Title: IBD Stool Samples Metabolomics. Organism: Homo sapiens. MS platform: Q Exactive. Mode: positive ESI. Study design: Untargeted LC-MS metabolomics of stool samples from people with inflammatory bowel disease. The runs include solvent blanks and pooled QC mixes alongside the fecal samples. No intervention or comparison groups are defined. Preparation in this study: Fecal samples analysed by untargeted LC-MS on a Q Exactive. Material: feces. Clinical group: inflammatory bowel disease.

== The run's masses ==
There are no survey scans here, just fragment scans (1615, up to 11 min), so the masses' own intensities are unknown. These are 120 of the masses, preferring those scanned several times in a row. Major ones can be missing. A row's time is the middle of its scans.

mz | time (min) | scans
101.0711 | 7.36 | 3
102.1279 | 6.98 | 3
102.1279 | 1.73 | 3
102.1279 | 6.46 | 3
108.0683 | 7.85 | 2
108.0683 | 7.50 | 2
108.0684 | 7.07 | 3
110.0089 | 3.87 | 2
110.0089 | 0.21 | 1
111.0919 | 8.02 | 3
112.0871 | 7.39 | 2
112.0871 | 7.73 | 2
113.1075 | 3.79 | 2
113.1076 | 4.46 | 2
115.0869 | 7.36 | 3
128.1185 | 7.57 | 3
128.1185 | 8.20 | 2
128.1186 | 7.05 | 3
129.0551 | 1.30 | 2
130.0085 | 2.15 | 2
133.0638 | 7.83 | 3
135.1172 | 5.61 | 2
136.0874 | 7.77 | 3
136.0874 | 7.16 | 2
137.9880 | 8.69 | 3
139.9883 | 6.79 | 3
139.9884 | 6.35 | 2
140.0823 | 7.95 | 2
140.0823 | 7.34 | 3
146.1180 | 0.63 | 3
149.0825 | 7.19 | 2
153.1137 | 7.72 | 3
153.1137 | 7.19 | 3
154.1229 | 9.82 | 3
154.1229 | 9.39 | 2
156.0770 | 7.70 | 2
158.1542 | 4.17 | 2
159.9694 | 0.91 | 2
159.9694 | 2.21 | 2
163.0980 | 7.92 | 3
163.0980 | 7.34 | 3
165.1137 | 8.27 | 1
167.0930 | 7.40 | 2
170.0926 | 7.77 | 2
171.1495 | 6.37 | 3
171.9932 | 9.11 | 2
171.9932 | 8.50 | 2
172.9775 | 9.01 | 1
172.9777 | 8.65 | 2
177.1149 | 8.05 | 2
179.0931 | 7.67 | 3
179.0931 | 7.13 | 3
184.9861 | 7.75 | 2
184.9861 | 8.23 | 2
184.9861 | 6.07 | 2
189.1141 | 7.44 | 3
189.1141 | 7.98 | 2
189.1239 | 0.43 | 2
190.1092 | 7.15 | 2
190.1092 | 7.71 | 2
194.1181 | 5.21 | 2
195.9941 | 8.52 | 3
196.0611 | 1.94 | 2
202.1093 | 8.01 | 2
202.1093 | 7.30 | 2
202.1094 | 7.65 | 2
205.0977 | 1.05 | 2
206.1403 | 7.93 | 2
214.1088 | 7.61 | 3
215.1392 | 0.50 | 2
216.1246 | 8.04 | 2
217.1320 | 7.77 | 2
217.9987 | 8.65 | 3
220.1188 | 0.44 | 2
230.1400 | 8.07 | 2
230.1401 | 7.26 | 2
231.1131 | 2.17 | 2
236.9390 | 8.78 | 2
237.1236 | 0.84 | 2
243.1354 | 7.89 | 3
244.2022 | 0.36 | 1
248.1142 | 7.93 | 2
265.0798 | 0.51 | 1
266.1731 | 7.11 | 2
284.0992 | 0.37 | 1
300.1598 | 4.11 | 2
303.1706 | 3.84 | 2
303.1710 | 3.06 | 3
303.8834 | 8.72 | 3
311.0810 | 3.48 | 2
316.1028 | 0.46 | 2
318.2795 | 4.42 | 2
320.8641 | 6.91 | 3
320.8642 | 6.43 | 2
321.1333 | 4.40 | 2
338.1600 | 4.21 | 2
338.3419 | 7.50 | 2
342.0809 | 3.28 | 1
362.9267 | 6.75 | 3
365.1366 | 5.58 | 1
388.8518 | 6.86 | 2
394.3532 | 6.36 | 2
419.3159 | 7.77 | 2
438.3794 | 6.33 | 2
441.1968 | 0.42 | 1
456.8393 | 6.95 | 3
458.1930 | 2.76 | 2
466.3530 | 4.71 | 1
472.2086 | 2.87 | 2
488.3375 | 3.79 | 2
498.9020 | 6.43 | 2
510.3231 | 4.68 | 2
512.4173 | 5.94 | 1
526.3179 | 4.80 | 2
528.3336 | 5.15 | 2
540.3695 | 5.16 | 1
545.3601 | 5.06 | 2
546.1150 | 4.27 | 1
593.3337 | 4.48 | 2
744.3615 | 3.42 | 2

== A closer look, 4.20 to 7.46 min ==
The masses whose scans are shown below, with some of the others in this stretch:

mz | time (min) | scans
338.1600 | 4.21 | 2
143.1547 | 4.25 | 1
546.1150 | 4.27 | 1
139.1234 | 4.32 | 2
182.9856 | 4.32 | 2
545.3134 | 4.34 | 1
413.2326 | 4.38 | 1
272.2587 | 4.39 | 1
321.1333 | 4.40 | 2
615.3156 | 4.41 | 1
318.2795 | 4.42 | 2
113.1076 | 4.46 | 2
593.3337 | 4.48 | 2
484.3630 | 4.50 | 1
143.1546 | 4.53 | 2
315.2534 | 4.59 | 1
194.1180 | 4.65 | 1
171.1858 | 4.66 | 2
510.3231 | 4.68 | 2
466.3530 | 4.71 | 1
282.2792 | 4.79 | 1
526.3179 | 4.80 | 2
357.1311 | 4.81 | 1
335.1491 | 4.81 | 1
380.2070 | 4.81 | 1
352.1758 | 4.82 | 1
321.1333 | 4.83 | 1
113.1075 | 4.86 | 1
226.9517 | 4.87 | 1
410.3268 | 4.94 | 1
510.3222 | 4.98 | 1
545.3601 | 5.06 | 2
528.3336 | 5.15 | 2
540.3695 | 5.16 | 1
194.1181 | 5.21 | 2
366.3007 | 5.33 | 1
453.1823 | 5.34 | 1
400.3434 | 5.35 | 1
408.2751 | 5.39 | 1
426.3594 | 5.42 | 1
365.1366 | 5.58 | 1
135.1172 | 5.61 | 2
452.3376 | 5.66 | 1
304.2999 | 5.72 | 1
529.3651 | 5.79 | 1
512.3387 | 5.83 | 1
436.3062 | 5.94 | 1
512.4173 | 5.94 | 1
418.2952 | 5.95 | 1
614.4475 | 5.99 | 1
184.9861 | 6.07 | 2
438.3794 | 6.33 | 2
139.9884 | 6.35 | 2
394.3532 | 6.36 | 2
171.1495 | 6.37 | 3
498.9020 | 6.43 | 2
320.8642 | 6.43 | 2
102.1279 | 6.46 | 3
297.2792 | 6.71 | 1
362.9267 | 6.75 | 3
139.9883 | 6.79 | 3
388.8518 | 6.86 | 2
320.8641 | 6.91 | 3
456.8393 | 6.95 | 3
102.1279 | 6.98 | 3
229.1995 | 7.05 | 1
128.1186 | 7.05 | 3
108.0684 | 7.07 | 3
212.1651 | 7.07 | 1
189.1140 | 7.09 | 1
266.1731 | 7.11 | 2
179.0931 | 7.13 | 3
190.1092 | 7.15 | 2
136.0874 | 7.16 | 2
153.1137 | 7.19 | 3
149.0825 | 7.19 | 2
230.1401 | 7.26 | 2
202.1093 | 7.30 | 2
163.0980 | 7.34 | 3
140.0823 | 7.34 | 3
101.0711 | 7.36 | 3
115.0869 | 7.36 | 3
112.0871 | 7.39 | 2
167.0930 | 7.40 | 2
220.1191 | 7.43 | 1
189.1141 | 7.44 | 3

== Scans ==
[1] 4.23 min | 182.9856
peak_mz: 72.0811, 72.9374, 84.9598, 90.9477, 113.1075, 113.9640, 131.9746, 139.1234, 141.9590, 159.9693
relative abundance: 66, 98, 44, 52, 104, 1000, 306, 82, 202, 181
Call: Likely inorganic or metal-containing ion.

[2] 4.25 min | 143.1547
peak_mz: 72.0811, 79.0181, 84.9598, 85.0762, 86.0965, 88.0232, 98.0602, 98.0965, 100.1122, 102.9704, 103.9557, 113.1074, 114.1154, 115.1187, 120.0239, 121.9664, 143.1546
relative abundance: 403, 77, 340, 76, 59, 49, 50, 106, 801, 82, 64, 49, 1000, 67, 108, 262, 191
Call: Losses from the precursor: C2H7N to 98.0965. Assigned product ions: 100.1122 C6H14N+, 72.0811 C4H10N+. C8H19N2+; most likely C8H18N2 as [M+H]+. No structure assigned.

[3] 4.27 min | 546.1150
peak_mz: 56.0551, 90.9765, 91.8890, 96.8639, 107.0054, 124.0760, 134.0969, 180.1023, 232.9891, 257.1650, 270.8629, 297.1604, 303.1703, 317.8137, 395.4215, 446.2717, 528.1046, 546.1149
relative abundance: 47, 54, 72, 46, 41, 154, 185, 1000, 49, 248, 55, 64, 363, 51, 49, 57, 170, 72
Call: Losses from the precursor: H2O to 528.1046. Low-mass fragments fit 134.0969 C9H12N+, 124.0760 C7H10NO+. No formula scored well. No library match.

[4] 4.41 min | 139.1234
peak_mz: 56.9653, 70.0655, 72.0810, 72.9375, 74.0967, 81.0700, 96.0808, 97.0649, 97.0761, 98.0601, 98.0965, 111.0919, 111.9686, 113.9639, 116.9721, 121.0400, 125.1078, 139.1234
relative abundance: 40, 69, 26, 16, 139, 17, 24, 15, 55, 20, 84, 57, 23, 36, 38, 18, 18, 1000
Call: Losses from the precursor: C2H4 to 111.0919, C3H6 to 97.0761. Ion formula probably C8H15N2+. This scan alone may not settle the call.

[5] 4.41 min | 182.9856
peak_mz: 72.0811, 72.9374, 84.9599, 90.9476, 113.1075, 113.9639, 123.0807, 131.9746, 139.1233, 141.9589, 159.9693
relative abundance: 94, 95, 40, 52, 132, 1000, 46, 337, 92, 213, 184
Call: Likely inorganic or metal-containing ion.

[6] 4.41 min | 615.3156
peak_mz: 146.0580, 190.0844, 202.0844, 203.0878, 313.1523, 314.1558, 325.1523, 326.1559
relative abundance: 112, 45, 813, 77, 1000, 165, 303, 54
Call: Fragment formulas: 325.1523 C17H22N2NaO3+, 313.1523 C16H22N2NaO3+, 202.0844 C10H13NNaO2+, 146.0580 C7H9NNaO+. Likely Urobilinogen, CCC1=C(C)C(Cc2[nH]c(Cc3[nH]c(CC4NC(=O)C(C)=C4CC)c(C)c3CCC(=O)O)c(CCC(=O)O)c2C)NC1=O (C33H44N4O6, [M+Na]+). Class: Tetrapyrroles and derivatives.
Candidates for C33H44N4O6 [M+Na]+, with the chance of each:
0.73 Urobilinogen, CCC1=C(C)C(Cc2[nH]c(Cc3[nH]c(CC4NC(=O)C(C)=C4CC)c(C)c3CCC(=O)O)c(CCC(=O)O)c2C)NC1=O
0.08 CCC1=C(C)C(Cc2[nH]c(Cc3[nH]c(CC4NC(=O)C(CC)=C4C)c(C)c3CCC(=O)O)c(CCC(=O)O)c2C)NC1=O
0.19 other

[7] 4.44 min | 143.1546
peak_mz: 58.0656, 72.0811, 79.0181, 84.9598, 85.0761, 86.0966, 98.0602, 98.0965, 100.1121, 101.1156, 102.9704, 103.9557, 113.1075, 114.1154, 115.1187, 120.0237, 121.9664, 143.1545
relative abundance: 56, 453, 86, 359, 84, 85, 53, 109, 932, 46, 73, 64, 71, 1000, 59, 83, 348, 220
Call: Losses from the precursor: C2H7N to 98.0965. Fragment formulas: 100.1121 C6H14N+, 98.0965 C6H12N+, 86.0966 C5H12N+, 72.0811 C4H10N+. C8H19N2+; most likely C8H18N2 as [M+H]+. No structure assigned.

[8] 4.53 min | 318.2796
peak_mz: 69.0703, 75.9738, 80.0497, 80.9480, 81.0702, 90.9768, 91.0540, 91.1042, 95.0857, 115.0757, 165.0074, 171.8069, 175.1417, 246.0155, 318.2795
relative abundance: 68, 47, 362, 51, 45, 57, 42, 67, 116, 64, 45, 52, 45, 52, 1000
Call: Peaks explained: 95.0857 C7H11+, 91.0540 C7H7+, 81.0702 C6H9+, 80.0497 C5H6N+, 69.0703 C5H9+. Ion formula probably C21H36NO+.

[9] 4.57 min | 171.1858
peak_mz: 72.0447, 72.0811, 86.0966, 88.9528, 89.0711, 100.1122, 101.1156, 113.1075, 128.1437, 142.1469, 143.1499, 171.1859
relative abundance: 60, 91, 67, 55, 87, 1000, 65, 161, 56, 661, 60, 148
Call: C10H23N2+; most likely C10H22N2 as [M+H]+. No structure assigned.
Candidates for C10H22N2 [M+H]+, with the chance of each:
0.17 N,N,N',N'-tetraethylethene-1,2-diamine, CCN(C=CN(CC)CC)CC
0.83 other

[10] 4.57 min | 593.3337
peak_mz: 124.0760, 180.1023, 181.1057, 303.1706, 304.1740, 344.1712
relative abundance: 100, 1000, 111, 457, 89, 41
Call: Appears at about the same time as scan 6, and together they fit one molecule, C33H44N4O6, as [M+Na]+ there and [M+H]+ here. Assigned ions: 303.1706 C17H23N2O3+, 180.1023 C10H14NO2+, 124.0760 C7H10NO+. [M+H]+ of C33H44N4O6; best candidate, uncertain: Urobilinogen, CCC1=C(C)C(Cc2[nH]c(Cc3[nH]c(CC4NC(=O)C(C)=C4CC)c(C)c3CCC(=O)O)c(CCC(=O)O)c2C)NC1=O. Class: Tetrapyrroles and derivatives.
Candidates for C33H44N4O6 [M+H]+, with the chance of each:
0.65 Urobilinogen, CCC1=C(C)C(Cc2[nH]c(Cc3[nH]c(CC4NC(=O)C(C)=C4CC)c(C)c3CCC(=O)O)c(CCC(=O)O)c2C)NC1=O
0.06 CCC1=C(C)C(Cc2[nH]c(Cc3[nH]c(CC4NC(=O)C(CC)=C4C)c(C)c3CCC(=O)O)c(CCC(=O)O)c2C)NC1=O
0.29 other

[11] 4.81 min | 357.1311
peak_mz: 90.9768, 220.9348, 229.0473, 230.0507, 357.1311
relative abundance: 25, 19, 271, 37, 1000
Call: [M+Na]+ of C18H22O6; best candidate, uncertain: COC(=O)CCC(C)=CCc1c(O)c2c(c(C)c1OC)COC2=O. Class: Isocoumarans.
Candidates for C18H22O6 [M+Na]+, with the chance of each:
0.52 COC(=O)CCC(C)=CCc1c(O)c2c(c(C)c1OC)COC2=O
0.07 COc1c(C)c2c(c(O)c1CC=C(C)CC(C)C(=O)O)C(=O)OC2
0.06 COc1c(C)c2c(c(O)c1CC=C(C)C(C)CC(=O)O)C(=O)OC2
0.03 COC(=O)CCC=CCCc1c(O)c2c(c(C)c1OC)COC2=O
0.32 other

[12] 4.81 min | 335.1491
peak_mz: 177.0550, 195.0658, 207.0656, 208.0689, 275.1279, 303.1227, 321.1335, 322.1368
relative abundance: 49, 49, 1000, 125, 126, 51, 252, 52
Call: Comes out with scan 11, and together they fit one molecule, C18H22O6, as [M+Na]+ there and [M+H]+ here. Fragments: 321.1335 C17H21O6+, 207.0656 C11H11O4+. Level 2: C18H22O6 | [M+H]+ | COC(=O)CCC(C)=CCc1c(O)c2c(c(C)c1OC)COC2=O

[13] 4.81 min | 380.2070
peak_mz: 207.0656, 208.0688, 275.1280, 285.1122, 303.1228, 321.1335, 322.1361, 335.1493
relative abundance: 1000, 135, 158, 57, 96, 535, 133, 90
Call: Assigned product ions: 321.1335 C17H21O6+, 207.0656 C11H11O4+. C20H30NO6+; most likely C20H26O6 as [M+NH4]+. No structure assigned.
Candidates for C20H26O6 [M+NH4]+, with the chance of each:
0.29 COc1c(C)c2c(c(O)c1CC=C(C)CCC(=O)OC(C)C)C(=O)OC2
0.23 CCCOC(=O)CCC(C)=CCc1c(O)c2c(c(C)c1OC)COC2=O
0.06 CCC(=O)OCCCC(C)=CCc1c(O)c2c(c(C)c1OC)COC2=O
0.04 COc1c(C)c2c(c(O)c1CC=C(C)CCCC(C)C(=O)O)C(=O)OC2
0.04 CCOC(=O)C(C)CC(C)=CCc1c(O)c2c(c(C)c1OC)COC2=O
0.34 other

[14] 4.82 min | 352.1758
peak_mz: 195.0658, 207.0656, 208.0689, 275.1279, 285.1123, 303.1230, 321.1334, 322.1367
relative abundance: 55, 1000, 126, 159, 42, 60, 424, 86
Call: Comes out with scan 12, and together they fit one molecule, C18H22O6, as [M+H]+ there and [M+NH4]+ here. So this ion is probably C18H26NO6+.

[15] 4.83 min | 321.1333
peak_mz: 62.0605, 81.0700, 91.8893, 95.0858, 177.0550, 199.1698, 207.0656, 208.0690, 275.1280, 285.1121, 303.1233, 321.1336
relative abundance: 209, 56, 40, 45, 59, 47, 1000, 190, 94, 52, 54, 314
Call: Assigned ions: 275.1280 C16H19O4+, 207.0656 C11H11O4+. [M+H]+ of C17H20O6; probably mycophenolic acid, COc1c(C)c2c(c(O)c1CC=C(C)CCC(=O)O)C(=O)OC2 or a near isomer.
Candidates for C17H20O6 [M+H]+, with the chance of each:
0.36 mycophenolic acid, COc1c(C)c2c(c(O)c1CC=C(C)CCC(=O)O)C(=O)OC2
0.04 COc1c(C)c2c(c(O)c1CC=C(C)CCC(=O)O)CC(=O)O2
0.60 other

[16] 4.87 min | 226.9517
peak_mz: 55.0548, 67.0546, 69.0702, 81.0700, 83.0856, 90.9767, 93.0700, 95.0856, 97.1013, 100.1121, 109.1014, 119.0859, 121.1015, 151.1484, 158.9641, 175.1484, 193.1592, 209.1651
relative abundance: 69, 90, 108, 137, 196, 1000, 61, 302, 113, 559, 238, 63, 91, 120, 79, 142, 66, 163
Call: No formula scored well. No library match.

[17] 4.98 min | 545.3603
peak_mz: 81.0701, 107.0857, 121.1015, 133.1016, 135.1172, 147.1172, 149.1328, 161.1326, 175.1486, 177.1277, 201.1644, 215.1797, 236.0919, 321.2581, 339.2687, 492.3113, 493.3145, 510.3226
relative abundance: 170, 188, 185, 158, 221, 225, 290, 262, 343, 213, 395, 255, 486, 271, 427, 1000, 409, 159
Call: Losses from the precursor: H2O + NH3 to 510.3226. Assigned ions: 492.3113 C31H42NO4+, 236.0919 C12H14NO4+. Tentatively CC(CCC(=O)Nc1ccc(O)c(C(=O)O)c1)C1CCC2C3C(O)CC4CC(O)CCC4(C)C3CCC12C or a related isomer (C31H45NO6, [M+NH4]+). Class: Steroids and steroid derivatives.
Candidates for C31H45NO6 [M+NH4]+, with the chance of each:
0.39 CC(CCC(=O)Nc1ccc(O)c(C(=O)O)c1)C1CCC2C3C(O)CC4CC(O)CCC4(C)C3CCC12C
0.61 other

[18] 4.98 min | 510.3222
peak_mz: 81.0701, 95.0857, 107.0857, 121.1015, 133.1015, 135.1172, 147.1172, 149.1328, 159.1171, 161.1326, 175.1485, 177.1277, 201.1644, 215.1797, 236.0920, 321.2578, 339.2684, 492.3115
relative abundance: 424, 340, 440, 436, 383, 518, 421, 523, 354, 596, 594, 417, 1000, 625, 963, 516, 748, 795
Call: Appears at about the same time as scan 17, and the two masses fit one molecule, C31H45NO6, as [M+NH4]+ there and [M+H-H2O]+ here. The ion is then C31H44NO5+.

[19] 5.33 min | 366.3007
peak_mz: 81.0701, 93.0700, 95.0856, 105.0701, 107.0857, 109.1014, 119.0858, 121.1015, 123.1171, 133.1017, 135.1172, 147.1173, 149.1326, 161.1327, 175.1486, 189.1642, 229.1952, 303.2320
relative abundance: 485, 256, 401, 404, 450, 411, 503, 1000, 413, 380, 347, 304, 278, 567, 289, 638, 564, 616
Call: Fragments: 303.2320 C20H31O2+, 189.1642 C14H21+, 121.1015 C9H13+. C22H40NO3+; most likely C22H36O3 as [M+NH4]+. No structure assigned.

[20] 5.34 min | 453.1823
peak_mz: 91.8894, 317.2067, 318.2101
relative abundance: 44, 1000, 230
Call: Formula candidates: C18H34N2O7PS+ 0.37. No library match.

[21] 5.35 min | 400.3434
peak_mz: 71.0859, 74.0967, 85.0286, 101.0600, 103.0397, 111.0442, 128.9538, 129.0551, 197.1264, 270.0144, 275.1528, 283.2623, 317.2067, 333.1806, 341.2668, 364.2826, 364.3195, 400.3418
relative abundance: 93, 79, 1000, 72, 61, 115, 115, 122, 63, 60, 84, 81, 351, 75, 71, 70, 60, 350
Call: Assigned product ions: 129.0551 C6H9O3+, 85.0286 C4H5O2+. Ion formula probably C23H46NO4+. Class: Fatty Acyls.

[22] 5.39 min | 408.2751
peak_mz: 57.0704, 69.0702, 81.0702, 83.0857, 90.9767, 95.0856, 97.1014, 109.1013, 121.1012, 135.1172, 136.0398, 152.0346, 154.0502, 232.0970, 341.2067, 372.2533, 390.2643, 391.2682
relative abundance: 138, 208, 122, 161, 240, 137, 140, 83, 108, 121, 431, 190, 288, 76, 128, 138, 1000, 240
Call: Fragments: 390.2643 C23H36NO4+, 136.0398 C7H6NO2+. Ion formula C23H38NO5+; adduct and structure open. Class: Benzene and substituted derivatives.

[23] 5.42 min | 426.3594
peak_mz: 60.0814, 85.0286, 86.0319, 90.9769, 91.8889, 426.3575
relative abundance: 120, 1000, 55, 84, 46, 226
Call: Ion formula C25H48NO4+; adduct and structure open. Class: Fatty Acyls. This scan alone may not settle the call.

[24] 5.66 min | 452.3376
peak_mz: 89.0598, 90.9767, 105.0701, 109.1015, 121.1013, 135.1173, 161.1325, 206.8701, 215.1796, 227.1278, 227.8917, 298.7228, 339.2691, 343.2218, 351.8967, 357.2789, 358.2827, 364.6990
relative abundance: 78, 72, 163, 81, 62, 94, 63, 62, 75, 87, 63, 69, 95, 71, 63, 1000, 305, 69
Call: Fragments: 357.2789 C24H37O2+, 105.0701 C8H9+. C26H46NO5+; most likely C26H42O5 as [M+NH4]+. No structure assigned.
Candidates for C26H42O5 [M+NH4]+, with the chance of each:
0.28 CC(=O)OC1CC2CC(O)CCC2(C)C2CCC3(C)C(C(C)CCC(=O)O)CCC3C12
0.17 CC(=O)OC1CCC2(C)C(C1)CC(O)C1C2CCC2(C)C(C(C)CCC(=O)O)CCC12
0.15 CC(=O)OC1CCC2(C)C(CCC3C2CC(O)C2(C)C(C(C)CCC(=O)O)CCC32)C1
0.05 CC(=O)OC1CCC2(C)C3CCC4(C)C(C(C)CCC(=O)O)CCC4C3CCC2(O)C1
0.04 CC(=O)OC1CC2C(CCC3CC(O)CCC32C)C2CCC(C(C)CCC(=O)O)C12C
0.31 other

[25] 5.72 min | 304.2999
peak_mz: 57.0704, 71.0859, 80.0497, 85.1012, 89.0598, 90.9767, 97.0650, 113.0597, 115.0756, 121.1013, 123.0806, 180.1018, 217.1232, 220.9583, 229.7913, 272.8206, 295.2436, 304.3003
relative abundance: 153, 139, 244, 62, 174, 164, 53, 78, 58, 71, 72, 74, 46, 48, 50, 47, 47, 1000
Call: Assigned ions: 80.0497 C5H6N+, 71.0859 C5H11+, 57.0704 C4H9+. Ion formula probably C21H38N+.

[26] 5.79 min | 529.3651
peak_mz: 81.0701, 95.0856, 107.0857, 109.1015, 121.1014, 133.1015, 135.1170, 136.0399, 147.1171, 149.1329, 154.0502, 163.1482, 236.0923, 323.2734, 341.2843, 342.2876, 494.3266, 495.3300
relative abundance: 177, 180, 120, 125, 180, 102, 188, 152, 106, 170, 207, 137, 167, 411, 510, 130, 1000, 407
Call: Peaks explained: 494.3266 C31H44NO4+, 341.2843 C24H37O+, 323.2734 C24H35+, 154.0502 C7H8NO3+, 135.1170 C10H15+, 121.1014 C9H13+. C31H49N2O5+; most likely C31H45NO5 as [M+NH4]+. No structure assigned. Class: Steroids and steroid derivatives.
Candidates for C31H45NO5 [M+NH4]+, with the chance of each:
0.15 CC(CCC(=O)Nc1ccc(O)c(C(=O)O)c1)C1CCC2C3CCC4CC(O)CCC4(C)C3CCC12C (in silico)
0.06 CC(CCC(=O)Nc1ccc(O)c(C(=O)O)c1)C1CCC2C3C(O)CC4CCCCC4(C)C3CCC12C
0.79 other

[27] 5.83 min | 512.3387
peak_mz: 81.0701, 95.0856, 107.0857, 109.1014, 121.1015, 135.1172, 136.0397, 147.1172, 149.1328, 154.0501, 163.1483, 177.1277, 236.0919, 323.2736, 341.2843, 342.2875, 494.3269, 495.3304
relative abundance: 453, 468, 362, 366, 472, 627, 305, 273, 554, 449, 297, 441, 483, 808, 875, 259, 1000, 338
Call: Elutes with scan 26, and the two masses fit one molecule, C31H45NO5, as [M+NH4]+ there and [M+H]+ here. The ion is then C31H46NO5+.
Candidates for C31H45NO5 [M+H]+, with the chance of each:
0.20 CC(CCC(=O)Nc1ccc(O)c(C(=O)O)c1)C1CCC2C3CCC4CC(O)CCC4(C)C3CCC12C (in silico)
0.05 CC(CCC(=O)Nc1ccc(O)c(C(=O)O)c1)C1CCC2C3C(O)CC4CCCCC4(C)C3CCC12C
0.75 other

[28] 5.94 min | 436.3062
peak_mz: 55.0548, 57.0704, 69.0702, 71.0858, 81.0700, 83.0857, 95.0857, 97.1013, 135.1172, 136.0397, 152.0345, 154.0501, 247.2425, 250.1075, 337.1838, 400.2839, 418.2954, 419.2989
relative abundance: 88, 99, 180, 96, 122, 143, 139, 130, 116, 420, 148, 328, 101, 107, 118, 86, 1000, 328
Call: Ion formula C25H42NO5+; adduct and structure open. Class: Benzene and substituted derivatives.

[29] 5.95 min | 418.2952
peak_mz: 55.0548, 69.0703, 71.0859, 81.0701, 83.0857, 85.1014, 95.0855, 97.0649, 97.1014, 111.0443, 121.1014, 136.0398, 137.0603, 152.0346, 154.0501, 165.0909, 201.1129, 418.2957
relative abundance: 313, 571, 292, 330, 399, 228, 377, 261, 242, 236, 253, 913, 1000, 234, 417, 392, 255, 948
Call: Peaks explained: 165.0909 C10H13O2+, 154.0501 C7H8NO3+, 137.0603 C8H9O2+, 136.0398 C7H6NO2+, 83.0857 C6H11+, 69.0703 C5H9+. Ion formula C25H40NO4+; adduct and structure open. Class: Benzene and substituted derivatives.

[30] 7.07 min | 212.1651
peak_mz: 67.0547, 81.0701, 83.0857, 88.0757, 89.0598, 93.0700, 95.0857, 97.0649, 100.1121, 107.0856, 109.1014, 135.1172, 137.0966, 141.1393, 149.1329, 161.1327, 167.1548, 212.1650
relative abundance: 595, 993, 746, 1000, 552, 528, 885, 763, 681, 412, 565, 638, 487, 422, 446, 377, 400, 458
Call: Fragments: 97.0649 C6H9O+, 95.0857 C7H11+, 88.0757 C4H10NO+, 81.0701 C6H9+. Ion formula C12H22NO2+; adduct and structure open.

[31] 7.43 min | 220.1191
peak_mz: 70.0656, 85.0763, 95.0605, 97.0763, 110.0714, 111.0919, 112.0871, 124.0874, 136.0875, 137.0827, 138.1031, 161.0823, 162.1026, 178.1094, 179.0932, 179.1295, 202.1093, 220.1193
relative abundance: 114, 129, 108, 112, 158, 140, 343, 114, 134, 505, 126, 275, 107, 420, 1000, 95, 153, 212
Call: Losses from the precursor: H2O to 202.1093, C2H2O to 178.1094. Fragments: 179.0932 C8H11N4O+, 178.1094 C8H12N5+, 137.0827 C6H9N4+. Ion formula probably C10H14N5O+.

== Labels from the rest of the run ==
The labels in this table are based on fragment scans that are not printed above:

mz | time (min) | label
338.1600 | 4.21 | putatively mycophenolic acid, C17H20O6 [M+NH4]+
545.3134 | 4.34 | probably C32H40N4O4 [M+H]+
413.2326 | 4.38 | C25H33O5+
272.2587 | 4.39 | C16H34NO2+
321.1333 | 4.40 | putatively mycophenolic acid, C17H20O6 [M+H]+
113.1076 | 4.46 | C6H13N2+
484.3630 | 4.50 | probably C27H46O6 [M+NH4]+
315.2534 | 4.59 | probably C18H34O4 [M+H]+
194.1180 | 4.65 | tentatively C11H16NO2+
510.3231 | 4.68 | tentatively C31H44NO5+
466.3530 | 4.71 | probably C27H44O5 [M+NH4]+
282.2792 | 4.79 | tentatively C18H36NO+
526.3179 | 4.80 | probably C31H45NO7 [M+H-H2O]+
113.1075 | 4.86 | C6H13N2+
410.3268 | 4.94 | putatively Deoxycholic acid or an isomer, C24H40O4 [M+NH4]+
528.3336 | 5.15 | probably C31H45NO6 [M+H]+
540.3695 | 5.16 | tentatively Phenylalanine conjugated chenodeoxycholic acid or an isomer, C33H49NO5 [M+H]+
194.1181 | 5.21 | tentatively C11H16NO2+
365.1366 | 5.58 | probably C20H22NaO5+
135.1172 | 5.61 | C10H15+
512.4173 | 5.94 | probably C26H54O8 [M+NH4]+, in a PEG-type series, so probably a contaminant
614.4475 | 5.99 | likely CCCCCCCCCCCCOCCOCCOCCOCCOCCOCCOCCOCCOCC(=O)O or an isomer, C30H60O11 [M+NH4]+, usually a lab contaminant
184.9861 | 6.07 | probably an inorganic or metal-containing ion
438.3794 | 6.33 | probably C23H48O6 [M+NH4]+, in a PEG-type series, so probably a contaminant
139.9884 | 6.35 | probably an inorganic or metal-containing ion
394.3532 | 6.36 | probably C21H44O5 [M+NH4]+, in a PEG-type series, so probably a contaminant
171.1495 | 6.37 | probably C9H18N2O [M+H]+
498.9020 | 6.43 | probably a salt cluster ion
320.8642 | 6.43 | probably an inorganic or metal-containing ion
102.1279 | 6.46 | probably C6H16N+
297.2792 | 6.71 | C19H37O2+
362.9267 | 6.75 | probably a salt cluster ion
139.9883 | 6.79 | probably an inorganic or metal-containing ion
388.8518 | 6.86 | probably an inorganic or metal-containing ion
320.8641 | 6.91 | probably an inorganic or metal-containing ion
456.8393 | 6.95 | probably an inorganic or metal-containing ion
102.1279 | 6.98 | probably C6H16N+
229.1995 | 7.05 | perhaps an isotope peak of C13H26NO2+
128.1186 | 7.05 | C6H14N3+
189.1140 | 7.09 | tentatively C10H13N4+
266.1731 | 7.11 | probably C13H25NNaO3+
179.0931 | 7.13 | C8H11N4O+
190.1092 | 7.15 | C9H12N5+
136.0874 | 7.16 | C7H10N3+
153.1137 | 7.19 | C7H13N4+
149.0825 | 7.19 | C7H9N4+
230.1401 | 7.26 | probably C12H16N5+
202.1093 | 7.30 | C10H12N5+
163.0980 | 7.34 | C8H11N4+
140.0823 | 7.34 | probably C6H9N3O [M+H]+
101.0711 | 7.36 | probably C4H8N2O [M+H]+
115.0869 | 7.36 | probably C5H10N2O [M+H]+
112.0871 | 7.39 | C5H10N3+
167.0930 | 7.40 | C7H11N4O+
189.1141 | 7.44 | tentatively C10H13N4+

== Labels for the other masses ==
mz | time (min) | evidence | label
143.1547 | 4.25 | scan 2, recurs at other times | probably C8H18N2 [M+H]+ (perhaps background, or a peak's tail)
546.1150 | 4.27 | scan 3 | unlabelled
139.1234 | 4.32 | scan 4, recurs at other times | tentatively C8H15N2+ (perhaps background, or a peak's tail)
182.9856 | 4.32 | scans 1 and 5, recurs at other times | probably an inorganic or metal-containing ion (perhaps background, or a peak's tail)
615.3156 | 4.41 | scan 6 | likely Urobilinogen, C33H44N4O6 [M+Na]+
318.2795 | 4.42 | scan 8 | tentatively C21H36NO+
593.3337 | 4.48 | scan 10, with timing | probably [M+H]+ of the molecule that gives 615.3156 (likely Urobilinogen)
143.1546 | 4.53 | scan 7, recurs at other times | probably C8H18N2 [M+H]+ (perhaps background, or a peak's tail)
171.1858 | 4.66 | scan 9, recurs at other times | probably C10H22N2 [M+H]+ (perhaps background, or a peak's tail)
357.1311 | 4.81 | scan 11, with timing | probably [M+Na]+ of the molecule that gives 335.1491 (putatively COC(=O)CCC(C)=CCc1c(O)c2c(c(C)c1OC)COC2=O)
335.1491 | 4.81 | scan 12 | putatively COC(=O)CCC(C)=CCc1c(O)c2c(c(C)c1OC)COC2=O, C18H22O6 [M+H]+
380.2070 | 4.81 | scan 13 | probably C20H26O6 [M+NH4]+
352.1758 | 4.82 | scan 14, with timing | probably [M+NH4]+ of the molecule that gives 335.1491 (putatively COC(=O)CCC(C)=CCc1c(O)c2c(c(C)c1OC)COC2=O)
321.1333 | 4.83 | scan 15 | likely mycophenolic acid or an isomer, C17H20O6 [M+H]+
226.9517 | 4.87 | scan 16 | unlabelled
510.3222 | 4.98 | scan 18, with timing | probably [M+H-H2O]+ of the molecule that gives 545.3601 (C31H45NO6)
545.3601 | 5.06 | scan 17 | tentatively CC(CCC(=O)Nc1ccc(O)c(C(=O)O)c1)C1CCC2C3C(O)CC4CC(O)CCC4(C)C3CCC12C or an isomer, C31H45NO6 [M+NH4]+
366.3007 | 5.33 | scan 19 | probably C22H36O3 [M+NH4]+
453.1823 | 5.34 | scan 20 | unlabelled
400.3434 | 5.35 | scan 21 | tentatively C23H46NO4+
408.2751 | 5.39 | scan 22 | C23H38NO5+
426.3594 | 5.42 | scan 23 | probably C25H48NO4+
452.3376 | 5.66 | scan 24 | probably C26H42O5 [M+NH4]+
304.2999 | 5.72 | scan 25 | tentatively C21H38N+
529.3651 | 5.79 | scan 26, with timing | probably [M+NH4]+ of the molecule that gives 512.3387 (C31H45NO5)
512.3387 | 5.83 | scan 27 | probably C31H45NO5 [M+H]+
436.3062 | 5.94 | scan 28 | C25H42NO5+
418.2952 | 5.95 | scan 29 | C25H40NO4+
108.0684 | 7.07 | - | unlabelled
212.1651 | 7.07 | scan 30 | C12H22NO2+
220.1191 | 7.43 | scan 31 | tentatively C10H14N5O+

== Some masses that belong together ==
- At 4.41 min, 2 masses probably come from one molecule, likely Urobilinogen (C33H44N4O6): 615.3156 [M+Na]+ and 593.3337 [M+H]+.
- At 4.81 min, 3 masses probably come from one molecule, putatively COC(=O)CCC(C)=CCc1c(O)c2c(c(C)c1OC)COC2=O (C18H22O6): 335.1491 [M+H]+, 357.1311 [M+Na]+ and 352.1758 [M+NH4]+.
- At 5.06 min, 2 masses probably come from one molecule, tentatively CC(CCC(=O)Nc1ccc(O)c(C(=O)O)c1)C1CCC2C3C(O)CC4CC(O)CCC4(C)C3CCC12C or an isomer (C31H45NO6): 545.3601 [M+NH4]+ and 510.3222 [M+H-H2O]+.
- At 5.83 min, 2 masses probably come from one molecule, C31H45NO5: 512.3387 [M+H]+ and 529.3651 [M+NH4]+.